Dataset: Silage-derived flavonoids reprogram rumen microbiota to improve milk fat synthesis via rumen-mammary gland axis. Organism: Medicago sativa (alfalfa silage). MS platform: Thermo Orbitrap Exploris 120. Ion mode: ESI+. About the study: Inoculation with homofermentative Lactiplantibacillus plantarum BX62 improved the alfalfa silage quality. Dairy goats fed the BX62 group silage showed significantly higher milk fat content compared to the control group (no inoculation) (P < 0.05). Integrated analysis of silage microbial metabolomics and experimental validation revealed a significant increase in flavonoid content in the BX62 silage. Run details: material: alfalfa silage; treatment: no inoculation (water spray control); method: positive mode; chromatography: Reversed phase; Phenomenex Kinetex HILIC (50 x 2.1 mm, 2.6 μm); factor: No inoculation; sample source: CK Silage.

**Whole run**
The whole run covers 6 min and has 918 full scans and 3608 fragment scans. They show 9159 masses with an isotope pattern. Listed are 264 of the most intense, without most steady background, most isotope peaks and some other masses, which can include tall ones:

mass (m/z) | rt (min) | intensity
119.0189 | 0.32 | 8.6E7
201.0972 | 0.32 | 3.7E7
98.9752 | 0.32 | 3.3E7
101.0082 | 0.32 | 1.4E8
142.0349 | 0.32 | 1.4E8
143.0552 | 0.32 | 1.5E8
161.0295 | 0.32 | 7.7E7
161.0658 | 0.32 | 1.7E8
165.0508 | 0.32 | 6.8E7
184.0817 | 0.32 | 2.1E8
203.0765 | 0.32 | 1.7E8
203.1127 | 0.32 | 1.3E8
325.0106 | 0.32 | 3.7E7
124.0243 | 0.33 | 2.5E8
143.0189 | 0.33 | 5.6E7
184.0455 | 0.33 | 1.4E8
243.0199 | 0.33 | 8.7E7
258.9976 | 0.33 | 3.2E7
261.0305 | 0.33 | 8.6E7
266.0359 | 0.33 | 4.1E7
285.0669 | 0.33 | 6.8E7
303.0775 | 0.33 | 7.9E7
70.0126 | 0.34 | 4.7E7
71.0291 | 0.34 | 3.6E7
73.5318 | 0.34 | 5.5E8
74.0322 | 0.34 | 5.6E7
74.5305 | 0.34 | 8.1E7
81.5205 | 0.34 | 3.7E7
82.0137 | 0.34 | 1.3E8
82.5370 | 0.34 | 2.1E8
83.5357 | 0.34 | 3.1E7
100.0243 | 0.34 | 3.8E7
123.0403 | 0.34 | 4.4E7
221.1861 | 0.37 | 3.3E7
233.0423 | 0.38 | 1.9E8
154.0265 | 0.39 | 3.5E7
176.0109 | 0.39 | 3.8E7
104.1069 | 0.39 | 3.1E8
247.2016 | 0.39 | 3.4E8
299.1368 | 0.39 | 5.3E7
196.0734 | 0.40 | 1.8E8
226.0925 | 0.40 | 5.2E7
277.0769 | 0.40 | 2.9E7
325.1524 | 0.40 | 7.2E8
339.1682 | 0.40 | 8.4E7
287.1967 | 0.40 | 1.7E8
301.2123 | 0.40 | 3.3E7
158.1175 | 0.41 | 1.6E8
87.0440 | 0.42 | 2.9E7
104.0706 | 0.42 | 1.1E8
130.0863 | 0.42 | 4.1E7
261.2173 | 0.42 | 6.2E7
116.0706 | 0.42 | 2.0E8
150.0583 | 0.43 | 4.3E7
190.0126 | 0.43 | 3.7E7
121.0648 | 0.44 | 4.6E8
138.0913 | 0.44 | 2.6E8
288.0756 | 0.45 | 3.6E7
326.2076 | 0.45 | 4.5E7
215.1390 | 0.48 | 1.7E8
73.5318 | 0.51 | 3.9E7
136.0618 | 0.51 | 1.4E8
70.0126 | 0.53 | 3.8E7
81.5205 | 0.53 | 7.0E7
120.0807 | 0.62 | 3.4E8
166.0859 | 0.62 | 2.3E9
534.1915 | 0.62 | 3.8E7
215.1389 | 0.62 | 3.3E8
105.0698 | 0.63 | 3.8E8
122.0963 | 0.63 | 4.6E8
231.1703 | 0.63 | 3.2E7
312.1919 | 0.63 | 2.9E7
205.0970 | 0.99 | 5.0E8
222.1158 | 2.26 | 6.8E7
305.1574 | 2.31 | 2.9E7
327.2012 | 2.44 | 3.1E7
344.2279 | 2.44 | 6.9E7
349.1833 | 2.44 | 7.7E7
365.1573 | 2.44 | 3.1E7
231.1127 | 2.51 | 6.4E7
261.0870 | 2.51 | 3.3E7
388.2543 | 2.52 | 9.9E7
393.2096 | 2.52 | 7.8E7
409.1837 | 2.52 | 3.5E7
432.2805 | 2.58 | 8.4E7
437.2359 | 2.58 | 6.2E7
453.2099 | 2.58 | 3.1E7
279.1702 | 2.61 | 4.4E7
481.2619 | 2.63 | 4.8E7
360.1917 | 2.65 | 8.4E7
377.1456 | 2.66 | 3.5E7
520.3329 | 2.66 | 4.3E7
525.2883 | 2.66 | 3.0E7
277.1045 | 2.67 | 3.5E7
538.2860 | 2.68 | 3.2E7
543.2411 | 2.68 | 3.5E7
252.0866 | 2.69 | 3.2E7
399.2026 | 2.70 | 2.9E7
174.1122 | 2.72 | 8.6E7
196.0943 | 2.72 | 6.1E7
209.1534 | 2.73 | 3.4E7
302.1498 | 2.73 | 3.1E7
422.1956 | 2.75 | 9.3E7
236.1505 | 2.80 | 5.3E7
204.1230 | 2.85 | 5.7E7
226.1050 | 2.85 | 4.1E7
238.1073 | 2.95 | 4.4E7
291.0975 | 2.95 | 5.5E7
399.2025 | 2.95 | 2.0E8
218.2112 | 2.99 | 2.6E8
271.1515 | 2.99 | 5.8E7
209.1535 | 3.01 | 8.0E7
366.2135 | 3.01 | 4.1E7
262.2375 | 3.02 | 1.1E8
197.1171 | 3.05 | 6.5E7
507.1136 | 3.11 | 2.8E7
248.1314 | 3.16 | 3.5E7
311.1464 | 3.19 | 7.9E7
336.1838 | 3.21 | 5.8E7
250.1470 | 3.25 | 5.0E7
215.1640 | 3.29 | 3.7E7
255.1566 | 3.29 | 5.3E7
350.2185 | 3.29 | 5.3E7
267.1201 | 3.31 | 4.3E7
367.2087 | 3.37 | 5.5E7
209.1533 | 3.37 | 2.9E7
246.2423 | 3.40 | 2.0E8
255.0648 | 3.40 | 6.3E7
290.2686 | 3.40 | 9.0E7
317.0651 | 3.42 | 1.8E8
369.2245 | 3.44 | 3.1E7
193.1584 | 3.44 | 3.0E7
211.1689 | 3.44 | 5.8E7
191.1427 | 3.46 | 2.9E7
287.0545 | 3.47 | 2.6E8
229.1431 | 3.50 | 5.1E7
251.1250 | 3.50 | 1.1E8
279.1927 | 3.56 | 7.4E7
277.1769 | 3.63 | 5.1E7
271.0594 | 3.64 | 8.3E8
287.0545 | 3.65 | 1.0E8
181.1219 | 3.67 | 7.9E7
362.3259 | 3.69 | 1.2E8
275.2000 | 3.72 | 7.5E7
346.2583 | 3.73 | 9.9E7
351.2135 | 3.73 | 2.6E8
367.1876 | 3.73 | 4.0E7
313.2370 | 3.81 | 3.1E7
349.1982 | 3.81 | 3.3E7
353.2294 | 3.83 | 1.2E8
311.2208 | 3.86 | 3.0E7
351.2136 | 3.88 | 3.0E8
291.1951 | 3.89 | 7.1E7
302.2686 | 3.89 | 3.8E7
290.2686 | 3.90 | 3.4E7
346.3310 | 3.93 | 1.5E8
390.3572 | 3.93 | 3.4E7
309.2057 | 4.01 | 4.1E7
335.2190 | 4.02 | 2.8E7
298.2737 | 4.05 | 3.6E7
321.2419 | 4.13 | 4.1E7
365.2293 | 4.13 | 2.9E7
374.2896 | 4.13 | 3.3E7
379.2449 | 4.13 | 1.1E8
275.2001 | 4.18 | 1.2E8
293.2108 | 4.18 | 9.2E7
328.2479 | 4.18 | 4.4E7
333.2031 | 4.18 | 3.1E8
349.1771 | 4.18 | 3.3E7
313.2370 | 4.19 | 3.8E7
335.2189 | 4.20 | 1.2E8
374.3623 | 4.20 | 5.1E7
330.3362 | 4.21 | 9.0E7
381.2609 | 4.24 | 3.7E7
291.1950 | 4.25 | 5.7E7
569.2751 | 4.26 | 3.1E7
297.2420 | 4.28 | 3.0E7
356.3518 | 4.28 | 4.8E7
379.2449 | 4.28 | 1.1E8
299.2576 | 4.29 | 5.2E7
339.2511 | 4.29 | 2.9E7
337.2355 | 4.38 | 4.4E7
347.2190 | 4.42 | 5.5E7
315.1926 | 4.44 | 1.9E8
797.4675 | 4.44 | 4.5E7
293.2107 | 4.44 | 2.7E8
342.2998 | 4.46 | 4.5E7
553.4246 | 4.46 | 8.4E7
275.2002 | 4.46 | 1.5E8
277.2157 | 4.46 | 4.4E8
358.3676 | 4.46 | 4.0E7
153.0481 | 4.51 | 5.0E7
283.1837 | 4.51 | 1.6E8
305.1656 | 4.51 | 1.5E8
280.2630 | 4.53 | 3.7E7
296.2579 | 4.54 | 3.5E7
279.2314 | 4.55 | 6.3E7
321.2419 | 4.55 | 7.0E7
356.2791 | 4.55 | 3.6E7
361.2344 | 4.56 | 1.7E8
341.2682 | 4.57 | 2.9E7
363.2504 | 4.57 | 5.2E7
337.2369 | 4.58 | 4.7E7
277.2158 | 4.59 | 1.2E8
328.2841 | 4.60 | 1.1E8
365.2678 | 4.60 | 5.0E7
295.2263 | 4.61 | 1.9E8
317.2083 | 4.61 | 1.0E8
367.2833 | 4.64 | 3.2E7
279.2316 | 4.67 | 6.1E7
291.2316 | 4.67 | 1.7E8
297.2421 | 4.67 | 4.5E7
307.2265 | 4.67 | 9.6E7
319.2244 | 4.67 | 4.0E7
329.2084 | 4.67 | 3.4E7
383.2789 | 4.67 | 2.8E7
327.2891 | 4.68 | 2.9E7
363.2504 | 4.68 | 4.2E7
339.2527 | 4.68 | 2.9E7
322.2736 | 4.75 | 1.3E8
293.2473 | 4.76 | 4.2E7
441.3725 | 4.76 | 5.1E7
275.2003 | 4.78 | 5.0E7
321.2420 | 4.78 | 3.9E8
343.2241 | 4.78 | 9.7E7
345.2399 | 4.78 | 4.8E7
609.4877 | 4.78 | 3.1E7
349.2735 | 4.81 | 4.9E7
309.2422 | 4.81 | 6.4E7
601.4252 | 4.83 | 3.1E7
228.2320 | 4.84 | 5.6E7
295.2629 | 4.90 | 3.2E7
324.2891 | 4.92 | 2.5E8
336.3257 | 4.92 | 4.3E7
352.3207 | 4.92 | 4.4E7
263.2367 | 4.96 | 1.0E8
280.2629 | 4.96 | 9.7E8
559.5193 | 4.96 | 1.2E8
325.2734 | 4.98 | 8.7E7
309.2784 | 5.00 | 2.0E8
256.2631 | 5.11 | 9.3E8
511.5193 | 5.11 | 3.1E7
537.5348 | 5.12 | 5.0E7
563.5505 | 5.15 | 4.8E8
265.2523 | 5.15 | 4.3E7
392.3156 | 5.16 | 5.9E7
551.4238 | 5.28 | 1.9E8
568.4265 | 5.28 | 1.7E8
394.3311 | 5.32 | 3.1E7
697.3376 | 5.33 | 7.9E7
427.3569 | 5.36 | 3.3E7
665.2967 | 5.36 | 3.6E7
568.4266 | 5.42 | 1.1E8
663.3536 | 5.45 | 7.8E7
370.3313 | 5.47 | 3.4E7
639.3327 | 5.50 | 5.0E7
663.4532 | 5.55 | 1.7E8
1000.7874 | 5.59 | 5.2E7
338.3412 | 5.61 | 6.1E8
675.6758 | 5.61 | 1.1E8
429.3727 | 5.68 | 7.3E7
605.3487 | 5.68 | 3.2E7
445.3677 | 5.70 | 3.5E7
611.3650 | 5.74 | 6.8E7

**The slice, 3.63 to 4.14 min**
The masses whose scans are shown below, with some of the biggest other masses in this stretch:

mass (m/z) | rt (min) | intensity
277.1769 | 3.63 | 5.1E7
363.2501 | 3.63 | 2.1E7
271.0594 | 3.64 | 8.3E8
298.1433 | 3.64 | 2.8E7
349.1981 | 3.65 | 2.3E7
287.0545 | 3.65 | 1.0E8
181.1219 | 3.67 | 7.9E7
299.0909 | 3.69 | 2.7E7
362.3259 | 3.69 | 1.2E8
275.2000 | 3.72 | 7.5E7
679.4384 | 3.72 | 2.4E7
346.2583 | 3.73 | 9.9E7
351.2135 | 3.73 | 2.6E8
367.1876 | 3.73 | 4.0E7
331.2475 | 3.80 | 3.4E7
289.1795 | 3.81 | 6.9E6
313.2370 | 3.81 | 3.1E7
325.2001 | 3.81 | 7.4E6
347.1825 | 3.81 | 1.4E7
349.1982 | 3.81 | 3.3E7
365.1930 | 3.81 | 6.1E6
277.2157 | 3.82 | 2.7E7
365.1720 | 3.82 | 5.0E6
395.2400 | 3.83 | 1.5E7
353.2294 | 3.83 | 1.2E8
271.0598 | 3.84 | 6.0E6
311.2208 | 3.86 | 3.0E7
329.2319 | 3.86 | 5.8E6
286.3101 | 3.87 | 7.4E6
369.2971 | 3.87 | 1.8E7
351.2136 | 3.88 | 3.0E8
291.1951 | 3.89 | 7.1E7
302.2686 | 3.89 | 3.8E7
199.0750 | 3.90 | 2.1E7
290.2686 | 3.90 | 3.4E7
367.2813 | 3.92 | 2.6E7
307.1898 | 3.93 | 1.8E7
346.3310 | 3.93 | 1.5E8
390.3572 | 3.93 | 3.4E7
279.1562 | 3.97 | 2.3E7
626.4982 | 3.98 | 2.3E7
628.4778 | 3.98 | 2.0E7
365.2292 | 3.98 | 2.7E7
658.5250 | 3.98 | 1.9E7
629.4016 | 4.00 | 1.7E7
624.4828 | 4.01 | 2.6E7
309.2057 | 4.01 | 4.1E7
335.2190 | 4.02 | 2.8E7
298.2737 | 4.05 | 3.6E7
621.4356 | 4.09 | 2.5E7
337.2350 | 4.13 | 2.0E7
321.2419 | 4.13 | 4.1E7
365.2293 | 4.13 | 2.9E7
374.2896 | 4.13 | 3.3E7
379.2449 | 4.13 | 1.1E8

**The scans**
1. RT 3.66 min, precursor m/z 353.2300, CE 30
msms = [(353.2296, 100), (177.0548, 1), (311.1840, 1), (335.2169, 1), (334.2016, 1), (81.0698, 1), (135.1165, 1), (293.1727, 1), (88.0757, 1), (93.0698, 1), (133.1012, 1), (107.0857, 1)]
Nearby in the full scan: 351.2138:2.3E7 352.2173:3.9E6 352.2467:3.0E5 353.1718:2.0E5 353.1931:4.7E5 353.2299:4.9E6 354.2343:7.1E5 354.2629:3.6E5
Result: The ion is C18H34NaO5+. Another ion of the same compound would help confirm this.
Annotated peaks:
- 81.0698 C6H9+
- 93.0698 C7H9+
- 107.0857 C8H11+
- 133.1012 C10H13+
- 135.1165 C10H15+
- 293.1727 C15H26NaO4+
- 311.1840 C15H28NaO5+
- 353.2296 C18H34NaO5+ precursor

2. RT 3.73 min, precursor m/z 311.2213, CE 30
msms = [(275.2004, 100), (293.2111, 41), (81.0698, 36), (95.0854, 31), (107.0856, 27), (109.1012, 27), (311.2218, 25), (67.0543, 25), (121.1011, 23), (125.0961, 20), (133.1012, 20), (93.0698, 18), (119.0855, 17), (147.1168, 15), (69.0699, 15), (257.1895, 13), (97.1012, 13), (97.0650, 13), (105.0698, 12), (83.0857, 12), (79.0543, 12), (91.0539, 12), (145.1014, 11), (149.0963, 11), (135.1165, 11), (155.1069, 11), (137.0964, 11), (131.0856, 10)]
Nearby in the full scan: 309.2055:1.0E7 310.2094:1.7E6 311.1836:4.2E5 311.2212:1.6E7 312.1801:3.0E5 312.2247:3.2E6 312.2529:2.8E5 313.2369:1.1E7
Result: The ion is C18H31O4+. Class: Fatty Acyls.
Annotated peaks:
- 67.0543 C5H7+
- 69.0699 C5H9+
- 79.0543 C6H7+
- 81.0698 C6H9+
- 83.0857 C6H11+
- 91.0539 C7H7+
- 93.0698 C7H9+
- 95.0854 C7H11+
- 97.0650 C6H9O+
- 97.1012 C7H13+
- 105.0698 C8H9+
- 107.0856 C8H11+
- 109.1012 C8H13+
- 119.0855 C9H11+
- 121.1011 C9H13+
- 125.0961 C8H13O+
- 131.0856 C10H11+
- 133.1012 C10H13+
- 135.1165 C10H15+
- 137.0964 C9H13O+
- 145.1014 C11H13+
- 147.1168 C11H15+
- 149.0963 C10H13O+
- 155.1069 C9H15O2+
- 257.1895 C18H25O+
- 275.2004 C18H27O2+
- 293.2111 C18H29O3+
- 311.2218 C18H31O4+ precursor

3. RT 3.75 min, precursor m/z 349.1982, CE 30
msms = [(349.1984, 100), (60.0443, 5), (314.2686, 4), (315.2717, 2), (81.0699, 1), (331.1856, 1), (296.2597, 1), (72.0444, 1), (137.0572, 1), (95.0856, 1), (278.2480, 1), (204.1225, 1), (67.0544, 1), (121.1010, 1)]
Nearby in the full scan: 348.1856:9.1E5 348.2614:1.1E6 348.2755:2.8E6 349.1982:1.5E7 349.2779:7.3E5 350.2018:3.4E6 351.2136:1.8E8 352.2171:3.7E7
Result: The ion is C18H30NaO5+. A better scan would help confirm this.

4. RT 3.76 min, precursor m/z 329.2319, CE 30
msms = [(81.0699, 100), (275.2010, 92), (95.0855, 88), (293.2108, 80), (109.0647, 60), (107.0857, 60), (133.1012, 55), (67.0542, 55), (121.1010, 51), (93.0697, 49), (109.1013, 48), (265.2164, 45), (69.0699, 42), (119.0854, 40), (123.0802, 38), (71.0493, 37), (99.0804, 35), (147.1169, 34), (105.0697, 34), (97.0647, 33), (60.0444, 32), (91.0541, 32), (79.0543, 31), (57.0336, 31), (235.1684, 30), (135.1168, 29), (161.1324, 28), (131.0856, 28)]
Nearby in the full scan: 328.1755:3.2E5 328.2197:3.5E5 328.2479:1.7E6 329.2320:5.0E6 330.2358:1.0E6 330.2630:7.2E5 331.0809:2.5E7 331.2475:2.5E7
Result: Neutral losses: 2 H2O to 293.2108, 3 H2O to 275.2010, CH2O2 + H2O to 265.2164. Small ions: 135.1168 C10H15+, 121.1010 C9H13+, 119.0854 C9H11+, 109.1013 C8H13+, 109.0647 C7H9O+, 107.0857 C8H11+, 105.0697 C8H9+, 99.0804 C6H11O+, 97.0647 C6H9O+, 95.0855 C7H11+, 93.0697 C7H9+, 91.0541 C7H7+, 81.0699 C6H9+, 79.0543 C6H7+, 71.0493 C4H7O+, 69.0699 C5H9+, 67.0542 C5H7+, 60.0444 C2H6NO+, 57.0336 C3H5O+. Often a marker: 91.0541 (benzyl or tropylium); isomers are possible.

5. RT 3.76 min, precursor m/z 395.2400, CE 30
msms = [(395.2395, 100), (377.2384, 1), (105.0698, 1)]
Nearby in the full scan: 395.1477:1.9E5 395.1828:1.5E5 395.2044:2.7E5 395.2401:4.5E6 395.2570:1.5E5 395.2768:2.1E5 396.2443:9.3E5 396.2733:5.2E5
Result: Ion formula probably C20H36NaO6+. A better scan would help confirm this.

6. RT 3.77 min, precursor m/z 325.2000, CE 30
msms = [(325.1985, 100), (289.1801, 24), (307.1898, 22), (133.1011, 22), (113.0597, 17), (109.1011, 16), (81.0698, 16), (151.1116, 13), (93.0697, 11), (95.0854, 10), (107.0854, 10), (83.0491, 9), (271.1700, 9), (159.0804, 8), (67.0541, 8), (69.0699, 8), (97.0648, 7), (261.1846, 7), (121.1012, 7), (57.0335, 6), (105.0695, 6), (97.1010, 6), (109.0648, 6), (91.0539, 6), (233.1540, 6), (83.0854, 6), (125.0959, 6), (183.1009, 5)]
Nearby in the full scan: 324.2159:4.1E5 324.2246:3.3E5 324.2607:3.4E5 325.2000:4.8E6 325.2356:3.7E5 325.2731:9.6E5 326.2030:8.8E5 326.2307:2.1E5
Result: Neutral losses: H2O to 307.1898, 2 H2O to 289.1801, CH2O2 + H2O to 261.1846. Small ions: 151.1116 C10H15O+, 133.1011 C10H13+, 125.0959 C8H13O+, 121.1012 C9H13+, 113.0597 C6H9O2+, 109.1011 C8H13+, 109.0648 C7H9O+, 107.0854 C8H11+, 105.0695 C8H9+, 97.1010 C7H13+, 97.0648 C6H9O+, 95.0854 C7H11+, 93.0697 C7H9+, 91.0539 C7H7+, 83.0854 C6H11+, 83.0491 C5H7O+, 81.0698 C6H9+, 69.0699 C5H9+, 67.0541 C5H7+, 57.0335 C3H5O+. Often a marker: 91.0539 (benzyl or tropylium); isomers are possible.

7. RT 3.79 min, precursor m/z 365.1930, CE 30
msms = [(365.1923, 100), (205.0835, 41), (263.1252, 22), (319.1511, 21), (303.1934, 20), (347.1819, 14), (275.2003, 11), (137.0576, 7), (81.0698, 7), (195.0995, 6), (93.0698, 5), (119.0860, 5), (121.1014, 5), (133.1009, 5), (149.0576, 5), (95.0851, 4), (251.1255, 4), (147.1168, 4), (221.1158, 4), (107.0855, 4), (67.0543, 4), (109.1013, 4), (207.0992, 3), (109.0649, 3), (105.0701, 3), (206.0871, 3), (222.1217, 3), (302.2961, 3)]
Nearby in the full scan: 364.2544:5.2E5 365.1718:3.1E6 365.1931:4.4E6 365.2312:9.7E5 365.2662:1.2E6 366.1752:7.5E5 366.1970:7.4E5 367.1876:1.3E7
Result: C18H30NaO6+; most likely C18H30O6 as [M+Na]+. No structure assigned.
Annotated peaks:
- 67.0543 C5H7+
- 81.0698 C6H9+
- 93.0698 C7H9+
- 95.0851 C7H11+
- 105.0701 C8H9+
- 107.0855 C8H11+
- 109.0649 C7H9O+
- 109.1013 C8H13+
- 119.0860 C9H11+
- 121.1014 C9H13+
- 133.1009 C10H13+
- 137.0576 C6H10NaO2+
- 147.1168 C11H15+
- 149.0576 C7H10NaO2+
- 195.0995 C9H16NaO3+
- 205.0835 C10H14NaO3+
- 207.0992 C10H16NaO3+
- 221.1158 C11H18NaO3+
- 251.1255 C12H20NaO4+
- 263.1252 C13H20NaO4+
- 303.1934 C17H28NaO3+
- 319.1511 C16H24NaO5+
- 347.1819 C18H28NaO5+
- 365.1923 C18H30NaO6+ precursor

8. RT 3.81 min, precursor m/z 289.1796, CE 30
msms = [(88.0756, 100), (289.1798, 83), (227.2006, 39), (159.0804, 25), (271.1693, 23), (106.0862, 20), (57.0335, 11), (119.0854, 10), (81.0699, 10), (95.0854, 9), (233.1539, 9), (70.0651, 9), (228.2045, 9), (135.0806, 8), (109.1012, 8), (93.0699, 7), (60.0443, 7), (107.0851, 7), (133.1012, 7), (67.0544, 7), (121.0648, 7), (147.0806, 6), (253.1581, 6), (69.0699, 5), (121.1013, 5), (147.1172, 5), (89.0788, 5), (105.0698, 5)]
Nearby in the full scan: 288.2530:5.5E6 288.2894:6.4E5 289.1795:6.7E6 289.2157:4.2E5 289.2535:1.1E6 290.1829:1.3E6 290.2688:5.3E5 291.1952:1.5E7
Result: Ion formula probably C18H25O3+.

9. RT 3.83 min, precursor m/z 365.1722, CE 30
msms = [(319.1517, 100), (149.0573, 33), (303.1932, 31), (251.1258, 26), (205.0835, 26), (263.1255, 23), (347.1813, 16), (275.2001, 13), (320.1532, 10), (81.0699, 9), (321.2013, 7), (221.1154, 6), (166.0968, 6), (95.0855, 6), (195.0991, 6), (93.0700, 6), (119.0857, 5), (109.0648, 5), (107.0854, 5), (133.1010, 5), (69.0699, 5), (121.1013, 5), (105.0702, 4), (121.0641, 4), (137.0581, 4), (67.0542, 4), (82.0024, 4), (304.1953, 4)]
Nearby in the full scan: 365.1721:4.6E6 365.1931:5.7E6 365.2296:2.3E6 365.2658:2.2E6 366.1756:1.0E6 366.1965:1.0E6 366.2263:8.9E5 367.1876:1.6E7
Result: Small ions: 166.0968 C8H12N3O+, 119.0857 C9H11+, 109.0648 C7H9O+, 95.0855 C7H11+, 93.0700 C7H9+, 81.0699 C6H9+. The spectrum may be mixed.

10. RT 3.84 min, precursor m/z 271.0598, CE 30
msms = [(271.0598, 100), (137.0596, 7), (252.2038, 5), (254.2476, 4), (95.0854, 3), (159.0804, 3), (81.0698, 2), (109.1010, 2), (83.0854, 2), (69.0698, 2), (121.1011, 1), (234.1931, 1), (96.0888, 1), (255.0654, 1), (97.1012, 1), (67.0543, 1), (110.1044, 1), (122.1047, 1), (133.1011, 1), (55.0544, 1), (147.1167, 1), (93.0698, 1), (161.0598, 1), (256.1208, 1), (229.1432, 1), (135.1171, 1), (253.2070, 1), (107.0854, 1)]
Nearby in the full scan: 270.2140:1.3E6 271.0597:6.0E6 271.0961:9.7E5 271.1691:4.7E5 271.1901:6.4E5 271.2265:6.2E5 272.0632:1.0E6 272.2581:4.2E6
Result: The ion is C15H11O5+. A better scan would help confirm this.

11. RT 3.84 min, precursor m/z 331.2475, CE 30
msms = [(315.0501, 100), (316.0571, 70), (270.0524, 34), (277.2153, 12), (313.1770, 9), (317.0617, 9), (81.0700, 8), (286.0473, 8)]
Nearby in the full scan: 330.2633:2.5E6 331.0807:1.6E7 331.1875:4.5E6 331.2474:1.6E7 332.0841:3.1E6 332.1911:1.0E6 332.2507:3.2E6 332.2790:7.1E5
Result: The ion is C18H35O5+. Another ion of the same compound would help confirm this. The spectrum may be mixed.

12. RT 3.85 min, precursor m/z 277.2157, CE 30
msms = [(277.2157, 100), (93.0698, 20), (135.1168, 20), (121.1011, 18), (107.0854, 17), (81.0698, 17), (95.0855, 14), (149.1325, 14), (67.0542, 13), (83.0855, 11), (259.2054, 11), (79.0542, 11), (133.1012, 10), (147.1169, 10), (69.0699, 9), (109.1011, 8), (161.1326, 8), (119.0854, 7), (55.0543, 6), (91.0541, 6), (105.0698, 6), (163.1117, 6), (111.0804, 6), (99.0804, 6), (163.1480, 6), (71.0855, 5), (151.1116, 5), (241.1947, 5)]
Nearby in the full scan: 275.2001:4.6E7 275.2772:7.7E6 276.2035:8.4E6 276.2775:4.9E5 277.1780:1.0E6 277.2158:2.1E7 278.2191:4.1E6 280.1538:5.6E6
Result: The ion is C18H29O2+.
Annotated peaks:
- 55.0543 C4H7+
- 67.0542 C5H7+
- 69.0699 C5H9+
- 71.0855 C5H11+
- 79.0542 C6H7+
- 81.0698 C6H9+
- 83.0855 C6H11+
- 91.0541 C7H7+
- 93.0698 C7H9+
- 95.0855 C7H11+
- 99.0804 C6H11O+
- 105.0698 C8H9+
- 107.0854 C8H11+
- 109.1011 C8H13+
- 111.0804 C7H11O+
- 119.0854 C9H11+
- 121.1011 C9H13+
- 133.1012 C10H13+
- 135.1168 C10H15+
- 147.1169 C11H15+
- 149.1325 C11H17+
- 151.1116 C10H15O+
- 161.1326 C12H17+
- 163.1117 C11H15O+
- 163.1480 C12H19+
- 241.1947 C18H25+
- 259.2054 C18H27O+
- 277.2157 C18H29O2+ precursor

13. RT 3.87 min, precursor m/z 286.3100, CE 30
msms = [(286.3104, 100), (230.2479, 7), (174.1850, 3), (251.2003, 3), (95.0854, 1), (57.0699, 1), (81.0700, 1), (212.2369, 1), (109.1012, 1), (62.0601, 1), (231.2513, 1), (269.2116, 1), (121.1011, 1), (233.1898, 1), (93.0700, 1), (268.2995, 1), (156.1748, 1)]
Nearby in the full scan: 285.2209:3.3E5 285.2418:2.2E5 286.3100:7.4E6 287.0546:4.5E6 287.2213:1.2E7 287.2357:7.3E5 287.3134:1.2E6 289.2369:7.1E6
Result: C18H40NO+; most likely C18H39NO as [M+H]+. No structure assigned.
Annotated peaks:
- 57.0699 C4H9+
- 62.0601 C2H8NO+
- 81.0700 C6H9+
- 95.0854 C7H11+
- 109.1012 C8H13+
- 156.1748 C10H22N+
- 174.1850 C10H24NO+
- 212.2369 C14H30N+
- 230.2479 C14H32NO+
- 268.2995 C18H38N+
- 286.3104 C18H40NO+ precursor
Candidates for C18H39NO [M+H]+, with the chance of each:
- 2-(dioctylamino)ethanol, CCCCCCCCN(CCO)CCCCCCCC, p=0.10
- not listed, p=0.90

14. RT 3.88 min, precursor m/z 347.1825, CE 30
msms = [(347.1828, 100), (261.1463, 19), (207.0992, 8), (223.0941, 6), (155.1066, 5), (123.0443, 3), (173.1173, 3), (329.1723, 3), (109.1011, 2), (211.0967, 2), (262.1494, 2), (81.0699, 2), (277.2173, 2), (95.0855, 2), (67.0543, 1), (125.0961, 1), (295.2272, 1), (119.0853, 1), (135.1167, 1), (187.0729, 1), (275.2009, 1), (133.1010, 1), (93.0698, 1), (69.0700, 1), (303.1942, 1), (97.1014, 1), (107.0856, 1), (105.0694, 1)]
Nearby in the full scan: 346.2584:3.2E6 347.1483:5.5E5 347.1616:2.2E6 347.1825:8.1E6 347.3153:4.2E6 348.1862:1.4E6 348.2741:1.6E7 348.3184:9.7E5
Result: C18H28NaO5+; most likely C18H28O5 as [M+Na]+. No structure assigned.
Annotated peaks:
- 67.0543 C5H7+
- 69.0700 C5H9+
- 81.0699 C6H9+
- 93.0698 C7H9+
- 95.0855 C7H11+
- 109.1011 C8H13+
- 119.0853 C9H11+
- 123.0443 C7H7O2+
- 125.0961 C8H13O+
- 133.1010 C10H13+
- 135.1167 C10H15+
- 155.1066 C9H15O2+
- 173.1173 C9H17O3+
- 187.0729 C10H12NaO2+
- 207.0992 C10H16NaO3+
- 211.0967 C11H15O4+
- 223.0941 C10H16NaO4+
- 261.1463 C14H22NaO3+
- 303.1942 C17H28NaO3+
- 329.1723 C18H26NaO4+
- 347.1828 C18H28NaO5+ precursor

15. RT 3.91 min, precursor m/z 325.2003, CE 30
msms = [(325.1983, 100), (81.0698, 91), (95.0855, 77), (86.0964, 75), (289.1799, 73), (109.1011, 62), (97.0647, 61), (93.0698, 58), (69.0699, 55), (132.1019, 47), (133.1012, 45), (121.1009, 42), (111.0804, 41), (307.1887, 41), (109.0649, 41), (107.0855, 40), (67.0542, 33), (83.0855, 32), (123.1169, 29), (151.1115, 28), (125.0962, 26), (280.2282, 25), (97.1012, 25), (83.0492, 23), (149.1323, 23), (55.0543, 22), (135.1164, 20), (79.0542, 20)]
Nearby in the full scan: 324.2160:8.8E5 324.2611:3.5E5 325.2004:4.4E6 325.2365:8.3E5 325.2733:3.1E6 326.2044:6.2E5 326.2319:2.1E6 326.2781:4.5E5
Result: Appears at about the same time as scan 14, and together they fit one molecule, C18H28O5, as [M+Na]+ there and [M+H]+ here. Without that clue: Neutral losses: 2 H2O to 289.1799. Small ions: 149.1323 C11H17+, 135.1164 C10H15+, 133.1012 C10H13+, 132.1019 C6H14NO2+, 125.0962 C8H13O+, 123.1169 C9H15+, 121.1009 C9H13+, 111.0804 C7H11O+, 109.1011 C8H13+, 109.0649 C7H9O+, 107.0855 C8H11+, 97.1012 C7H13+, 97.0647 C6H9O+, 95.0855 C7H11+, 93.0698 C7H9+, 86.0964 C5H12N+, 83.0855 C6H11+, 83.0492 C5H7O+, 81.0698 C6H9+, 79.0542 C6H7+, 69.0699 C5H9+, 67.0542 C5H7+, 55.0543 C4H7+. Often a marker: 86.0964 (leucine or isoleucine immonium); isomers are possible. The spectrum may be mixed.

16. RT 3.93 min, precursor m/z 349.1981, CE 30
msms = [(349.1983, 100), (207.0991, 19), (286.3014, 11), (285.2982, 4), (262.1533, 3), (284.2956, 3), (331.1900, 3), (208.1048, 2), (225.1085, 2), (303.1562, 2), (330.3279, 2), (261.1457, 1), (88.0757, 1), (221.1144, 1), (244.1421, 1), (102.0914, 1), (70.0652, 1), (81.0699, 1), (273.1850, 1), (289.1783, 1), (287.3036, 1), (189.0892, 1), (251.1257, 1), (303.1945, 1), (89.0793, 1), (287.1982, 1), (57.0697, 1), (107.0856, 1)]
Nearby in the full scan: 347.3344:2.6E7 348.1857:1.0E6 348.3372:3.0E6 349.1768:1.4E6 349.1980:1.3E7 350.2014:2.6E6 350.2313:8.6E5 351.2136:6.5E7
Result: C18H30NaO5+; most likely C18H30O5 as [M+Na]+. No structure assigned.

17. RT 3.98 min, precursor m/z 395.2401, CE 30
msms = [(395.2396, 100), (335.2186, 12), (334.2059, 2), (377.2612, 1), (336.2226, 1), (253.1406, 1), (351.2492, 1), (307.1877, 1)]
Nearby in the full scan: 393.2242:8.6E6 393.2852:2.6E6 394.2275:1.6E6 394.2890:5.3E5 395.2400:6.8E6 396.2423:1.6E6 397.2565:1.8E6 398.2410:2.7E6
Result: Ion formula probably C20H36NaO6+.
Annotated peaks:
- 253.1406 C12H22NaO4+
- 307.1877 C16H28NaO4+
- 335.2186 C18H32NaO4+
- 351.2492 C19H36NaO4+
- 395.2396 C20H36NaO6+ precursor

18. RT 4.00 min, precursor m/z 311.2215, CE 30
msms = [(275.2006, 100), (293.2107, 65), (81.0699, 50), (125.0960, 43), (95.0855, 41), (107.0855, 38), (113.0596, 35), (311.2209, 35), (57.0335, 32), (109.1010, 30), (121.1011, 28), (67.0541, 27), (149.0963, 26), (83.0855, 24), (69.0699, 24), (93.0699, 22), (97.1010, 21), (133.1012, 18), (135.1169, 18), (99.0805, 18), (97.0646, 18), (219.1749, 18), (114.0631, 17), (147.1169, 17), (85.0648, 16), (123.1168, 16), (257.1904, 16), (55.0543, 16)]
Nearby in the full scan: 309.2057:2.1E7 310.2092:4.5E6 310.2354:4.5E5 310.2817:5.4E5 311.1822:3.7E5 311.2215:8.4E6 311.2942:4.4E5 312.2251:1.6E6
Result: Formula only (level 4): ion C18H31O4+; adduct uncertain.
Annotated peaks:
- 55.0543 C4H7+
- 57.0335 C3H5O+
- 67.0541 C5H7+
- 69.0699 C5H9+
- 81.0699 C6H9+
- 83.0855 C6H11+
- 85.0648 C5H9O+
- 93.0699 C7H9+
- 95.0855 C7H11+
- 97.0646 C6H9O+
- 97.1010 C7H13+
- 99.0805 C6H11O+
- 107.0855 C8H11+
- 109.1010 C8H13+
- 113.0596 C6H9O2+
- 121.1011 C9H13+
- 123.1168 C9H15+
- 125.0960 C8H13O+
- 133.1012 C10H13+
- 135.1169 C10H15+
- 147.1169 C11H15+
- 149.0963 C10H13O+
- 219.1749 C15H23O+
- 257.1904 C18H25O+
- 275.2006 C18H27O2+
- 293.2107 C18H29O3+
- 311.2209 C18H31O4+ precursor

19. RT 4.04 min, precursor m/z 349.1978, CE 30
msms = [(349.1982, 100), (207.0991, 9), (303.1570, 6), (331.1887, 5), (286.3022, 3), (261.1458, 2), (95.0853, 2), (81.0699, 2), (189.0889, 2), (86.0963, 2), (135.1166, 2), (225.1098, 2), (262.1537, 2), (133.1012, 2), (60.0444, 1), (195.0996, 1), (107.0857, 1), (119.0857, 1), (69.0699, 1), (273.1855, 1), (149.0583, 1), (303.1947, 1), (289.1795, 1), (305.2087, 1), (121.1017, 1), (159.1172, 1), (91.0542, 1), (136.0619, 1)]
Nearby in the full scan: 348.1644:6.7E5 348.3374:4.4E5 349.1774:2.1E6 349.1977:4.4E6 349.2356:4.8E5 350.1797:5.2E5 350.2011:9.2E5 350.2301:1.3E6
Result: Neutral losses: CO2 to 305.2087, C2H6O to 303.1570. Formula candidates: C16H25N6O3+ 0.68; C16H33N2O2S2+ 0.18. If right, neutral C16H24N6O3, [M+H]+. If C16H25N6O3+: peaks explained: 331.1887 C16H23N6O2+, 305.2087 C15H25N6O+, 303.1570 C14H19N6O2+, 261.1458 C12H17N6O+, 225.1098 C8H13N6O2+, 207.0991 C8H11N6O+, 195.0996 C7H11N6O+, 189.0889 C8H9N6+, 159.1172 C12H15+, 136.0619 C5H6N5+, 135.1166 C10H15+, 133.1012 C10H13+, 121.1017 C9H13+, 119.0857 C9H11+, 107.0857 C8H11+, 95.0853 C7H11+, 91.0542 C7H7+, 86.0963 C5H12N+, 81.0699 C6H9+, 69.0699 C5H9+, 60.0444 C2H6NO+.

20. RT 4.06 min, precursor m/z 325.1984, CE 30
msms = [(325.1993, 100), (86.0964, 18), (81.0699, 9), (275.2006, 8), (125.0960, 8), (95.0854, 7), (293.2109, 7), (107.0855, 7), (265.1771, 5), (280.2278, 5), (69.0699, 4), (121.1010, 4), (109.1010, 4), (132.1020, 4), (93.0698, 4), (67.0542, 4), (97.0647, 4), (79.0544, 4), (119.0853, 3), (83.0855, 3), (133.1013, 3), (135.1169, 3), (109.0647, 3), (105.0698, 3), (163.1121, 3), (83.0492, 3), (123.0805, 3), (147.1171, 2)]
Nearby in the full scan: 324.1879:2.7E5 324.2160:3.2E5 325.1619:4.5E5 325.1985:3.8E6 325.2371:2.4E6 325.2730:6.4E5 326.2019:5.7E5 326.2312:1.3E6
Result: Comes out with scan 14, and the two masses fit one molecule, C18H28O5, as [M+Na]+ there and [M+H]+ here. Going by this scan only: Neutral losses: C2H4O2 to 265.1771. Small ions: 147.1171 C11H15+, 135.1169 C10H15+, 133.1013 C10H13+, 132.1020 C6H14NO2+, 125.0960 C8H13O+, 123.0805 C8H11O+, 121.1010 C9H13+, 119.0853 C9H11+, 109.1010 C8H13+, 109.0647 C7H9O+, 107.0855 C8H11+, 105.0698 C8H9+, 97.0647 C6H9O+, 95.0854 C7H11+, 93.0698 C7H9+, 86.0964 C5H12N+, 83.0855 C6H11+, 83.0492 C5H7O+, 81.0699 C6H9+, 79.0544 C6H7+, 69.0699 C5H9+, 67.0542 C5H7+. Often a marker: 86.0964 (leucine or isoleucine immonium); isomers are possible.

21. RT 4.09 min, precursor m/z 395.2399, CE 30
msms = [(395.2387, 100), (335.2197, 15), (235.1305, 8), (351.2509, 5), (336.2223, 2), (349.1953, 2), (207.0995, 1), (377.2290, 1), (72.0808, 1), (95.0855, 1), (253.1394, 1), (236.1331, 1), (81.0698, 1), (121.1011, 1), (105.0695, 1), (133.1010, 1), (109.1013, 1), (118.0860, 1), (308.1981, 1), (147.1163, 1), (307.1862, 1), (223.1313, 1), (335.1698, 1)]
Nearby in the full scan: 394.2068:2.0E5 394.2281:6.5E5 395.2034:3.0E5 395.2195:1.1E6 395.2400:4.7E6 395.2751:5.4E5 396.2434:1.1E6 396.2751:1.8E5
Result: C20H36NaO6+; most likely C20H36O6 as [M+Na]+. No structure assigned.
Annotated peaks:
- 81.0698 C6H9+
- 95.0855 C7H11+
- 105.0695 C8H9+
- 109.1013 C8H13+
- 121.1011 C9H13+
- 133.1010 C10H13+
- 207.0995 C10H16NaO3+
- 235.1305 C12H20NaO3+
- 335.2197 C18H32NaO4+
- 351.2509 C19H36NaO4+
- 377.2290 C20H34NaO5+
- 395.2387 C20H36NaO6+ precursor

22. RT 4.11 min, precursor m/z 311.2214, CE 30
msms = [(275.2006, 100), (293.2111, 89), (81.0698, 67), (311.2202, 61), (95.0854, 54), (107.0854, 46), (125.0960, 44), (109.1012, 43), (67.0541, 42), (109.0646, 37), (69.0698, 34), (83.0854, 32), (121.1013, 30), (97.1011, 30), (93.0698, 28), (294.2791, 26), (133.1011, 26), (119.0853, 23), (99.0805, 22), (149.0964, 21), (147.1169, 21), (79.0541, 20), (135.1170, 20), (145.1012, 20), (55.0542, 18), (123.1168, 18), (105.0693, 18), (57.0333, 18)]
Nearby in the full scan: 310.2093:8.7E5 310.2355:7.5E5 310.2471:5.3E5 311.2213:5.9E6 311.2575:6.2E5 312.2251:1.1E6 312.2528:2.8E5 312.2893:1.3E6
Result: The ion is C18H31O4+.
Annotated peaks:
- 55.0542 C4H7+
- 57.0333 C3H5O+
- 67.0541 C5H7+
- 69.0698 C5H9+
- 79.0541 C6H7+
- 81.0698 C6H9+
- 83.0854 C6H11+
- 93.0698 C7H9+
- 95.0854 C7H11+
- 97.1011 C7H13+
- 99.0805 C6H11O+
- 105.0693 C8H9+
- 107.0854 C8H11+
- 109.0646 C7H9O+
- 109.1012 C8H13+
- 119.0853 C9H11+
- 121.1013 C9H13+
- 123.1168 C9H15+
- 125.0960 C8H13O+
- 133.1011 C10H13+
- 135.1170 C10H15+
- 145.1012 C11H13+
- 147.1169 C11H15+
- 149.0964 C10H13O+
- 275.2006 C18H27O2+
- 293.2111 C18H29O3+
- 311.2202 C18H31O4+ precursor

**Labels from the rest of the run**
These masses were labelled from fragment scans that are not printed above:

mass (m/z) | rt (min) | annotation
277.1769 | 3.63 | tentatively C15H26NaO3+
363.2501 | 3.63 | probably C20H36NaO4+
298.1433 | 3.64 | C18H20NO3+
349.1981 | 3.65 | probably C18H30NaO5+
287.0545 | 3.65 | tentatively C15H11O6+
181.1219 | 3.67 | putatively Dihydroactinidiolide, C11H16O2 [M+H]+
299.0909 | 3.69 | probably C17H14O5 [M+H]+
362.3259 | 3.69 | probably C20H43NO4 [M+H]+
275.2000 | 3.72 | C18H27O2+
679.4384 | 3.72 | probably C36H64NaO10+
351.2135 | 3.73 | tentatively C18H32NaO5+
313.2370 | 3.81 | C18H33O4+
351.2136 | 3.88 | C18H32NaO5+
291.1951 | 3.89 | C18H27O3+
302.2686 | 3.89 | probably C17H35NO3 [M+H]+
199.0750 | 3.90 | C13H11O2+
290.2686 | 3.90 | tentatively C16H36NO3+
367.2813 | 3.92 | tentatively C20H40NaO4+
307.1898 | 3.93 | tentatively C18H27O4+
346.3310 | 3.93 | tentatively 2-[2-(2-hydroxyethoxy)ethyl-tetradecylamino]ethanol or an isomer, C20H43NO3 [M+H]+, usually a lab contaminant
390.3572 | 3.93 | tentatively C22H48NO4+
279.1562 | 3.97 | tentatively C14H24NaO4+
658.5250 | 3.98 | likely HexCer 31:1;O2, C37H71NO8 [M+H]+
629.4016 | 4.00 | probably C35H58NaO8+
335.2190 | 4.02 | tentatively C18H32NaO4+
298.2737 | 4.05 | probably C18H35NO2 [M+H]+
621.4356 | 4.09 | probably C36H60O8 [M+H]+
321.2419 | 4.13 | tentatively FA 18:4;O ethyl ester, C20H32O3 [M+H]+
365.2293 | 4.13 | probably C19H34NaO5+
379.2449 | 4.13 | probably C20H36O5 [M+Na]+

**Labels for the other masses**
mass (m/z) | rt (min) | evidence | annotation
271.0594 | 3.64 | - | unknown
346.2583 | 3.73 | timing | probably [M+NH4]+ of the molecule that gives 351.2135 (tentatively C18H32O5)
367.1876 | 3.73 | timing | probably [M+K]+ of the molecule that gives 351.2135 (tentatively C18H32O5)
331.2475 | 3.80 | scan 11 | probably C18H35O5+ (the spectrum may be mixed)
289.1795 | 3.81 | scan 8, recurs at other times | tentatively C18H25O3+ (perhaps background, or a peak's tail)
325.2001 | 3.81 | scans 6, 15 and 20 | unknown
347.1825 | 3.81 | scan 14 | probably C18H28O5 [M+Na]+
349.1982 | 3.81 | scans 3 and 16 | probably C18H30O5 [M+Na]+
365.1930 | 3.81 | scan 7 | probably C18H30O6 [M+Na]+
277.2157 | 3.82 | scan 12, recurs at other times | C18H29O2+ (perhaps background, or a peak's tail)
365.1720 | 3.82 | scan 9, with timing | probably [M+K]+ of the molecule that gives 349.1982 (C18H30O5)
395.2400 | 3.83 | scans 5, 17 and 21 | probably C20H36O6 [M+Na]+
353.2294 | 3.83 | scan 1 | probably C18H34NaO5+
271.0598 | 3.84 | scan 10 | probably C15H11O5+
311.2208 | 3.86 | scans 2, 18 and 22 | C18H31O4+
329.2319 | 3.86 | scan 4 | unknown
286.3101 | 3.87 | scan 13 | probably C18H39NO [M+H]+
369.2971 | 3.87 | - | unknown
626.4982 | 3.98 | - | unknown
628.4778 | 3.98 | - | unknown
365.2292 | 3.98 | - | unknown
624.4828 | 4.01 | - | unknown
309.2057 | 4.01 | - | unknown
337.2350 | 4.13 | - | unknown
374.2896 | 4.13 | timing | probably [M+NH4]+ of the molecule that gives 379.2449 (C20H36O5)

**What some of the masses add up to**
- At 3.73 min, 3 masses probably come from one molecule, C18H32O5: 351.2135 [M+Na]+, 346.2583 [M+NH4]+ and 367.1876 [M+K]+.
- At 3.81 min, 2 masses probably come from one molecule, C18H30O5: 349.1982 [M+Na]+ and 365.1720 [M+K]+.
- At 4.13 min, 2 masses probably come from one molecule, C20H36O5: 379.2449 [M+Na]+ and 374.2896 [M+NH4]+.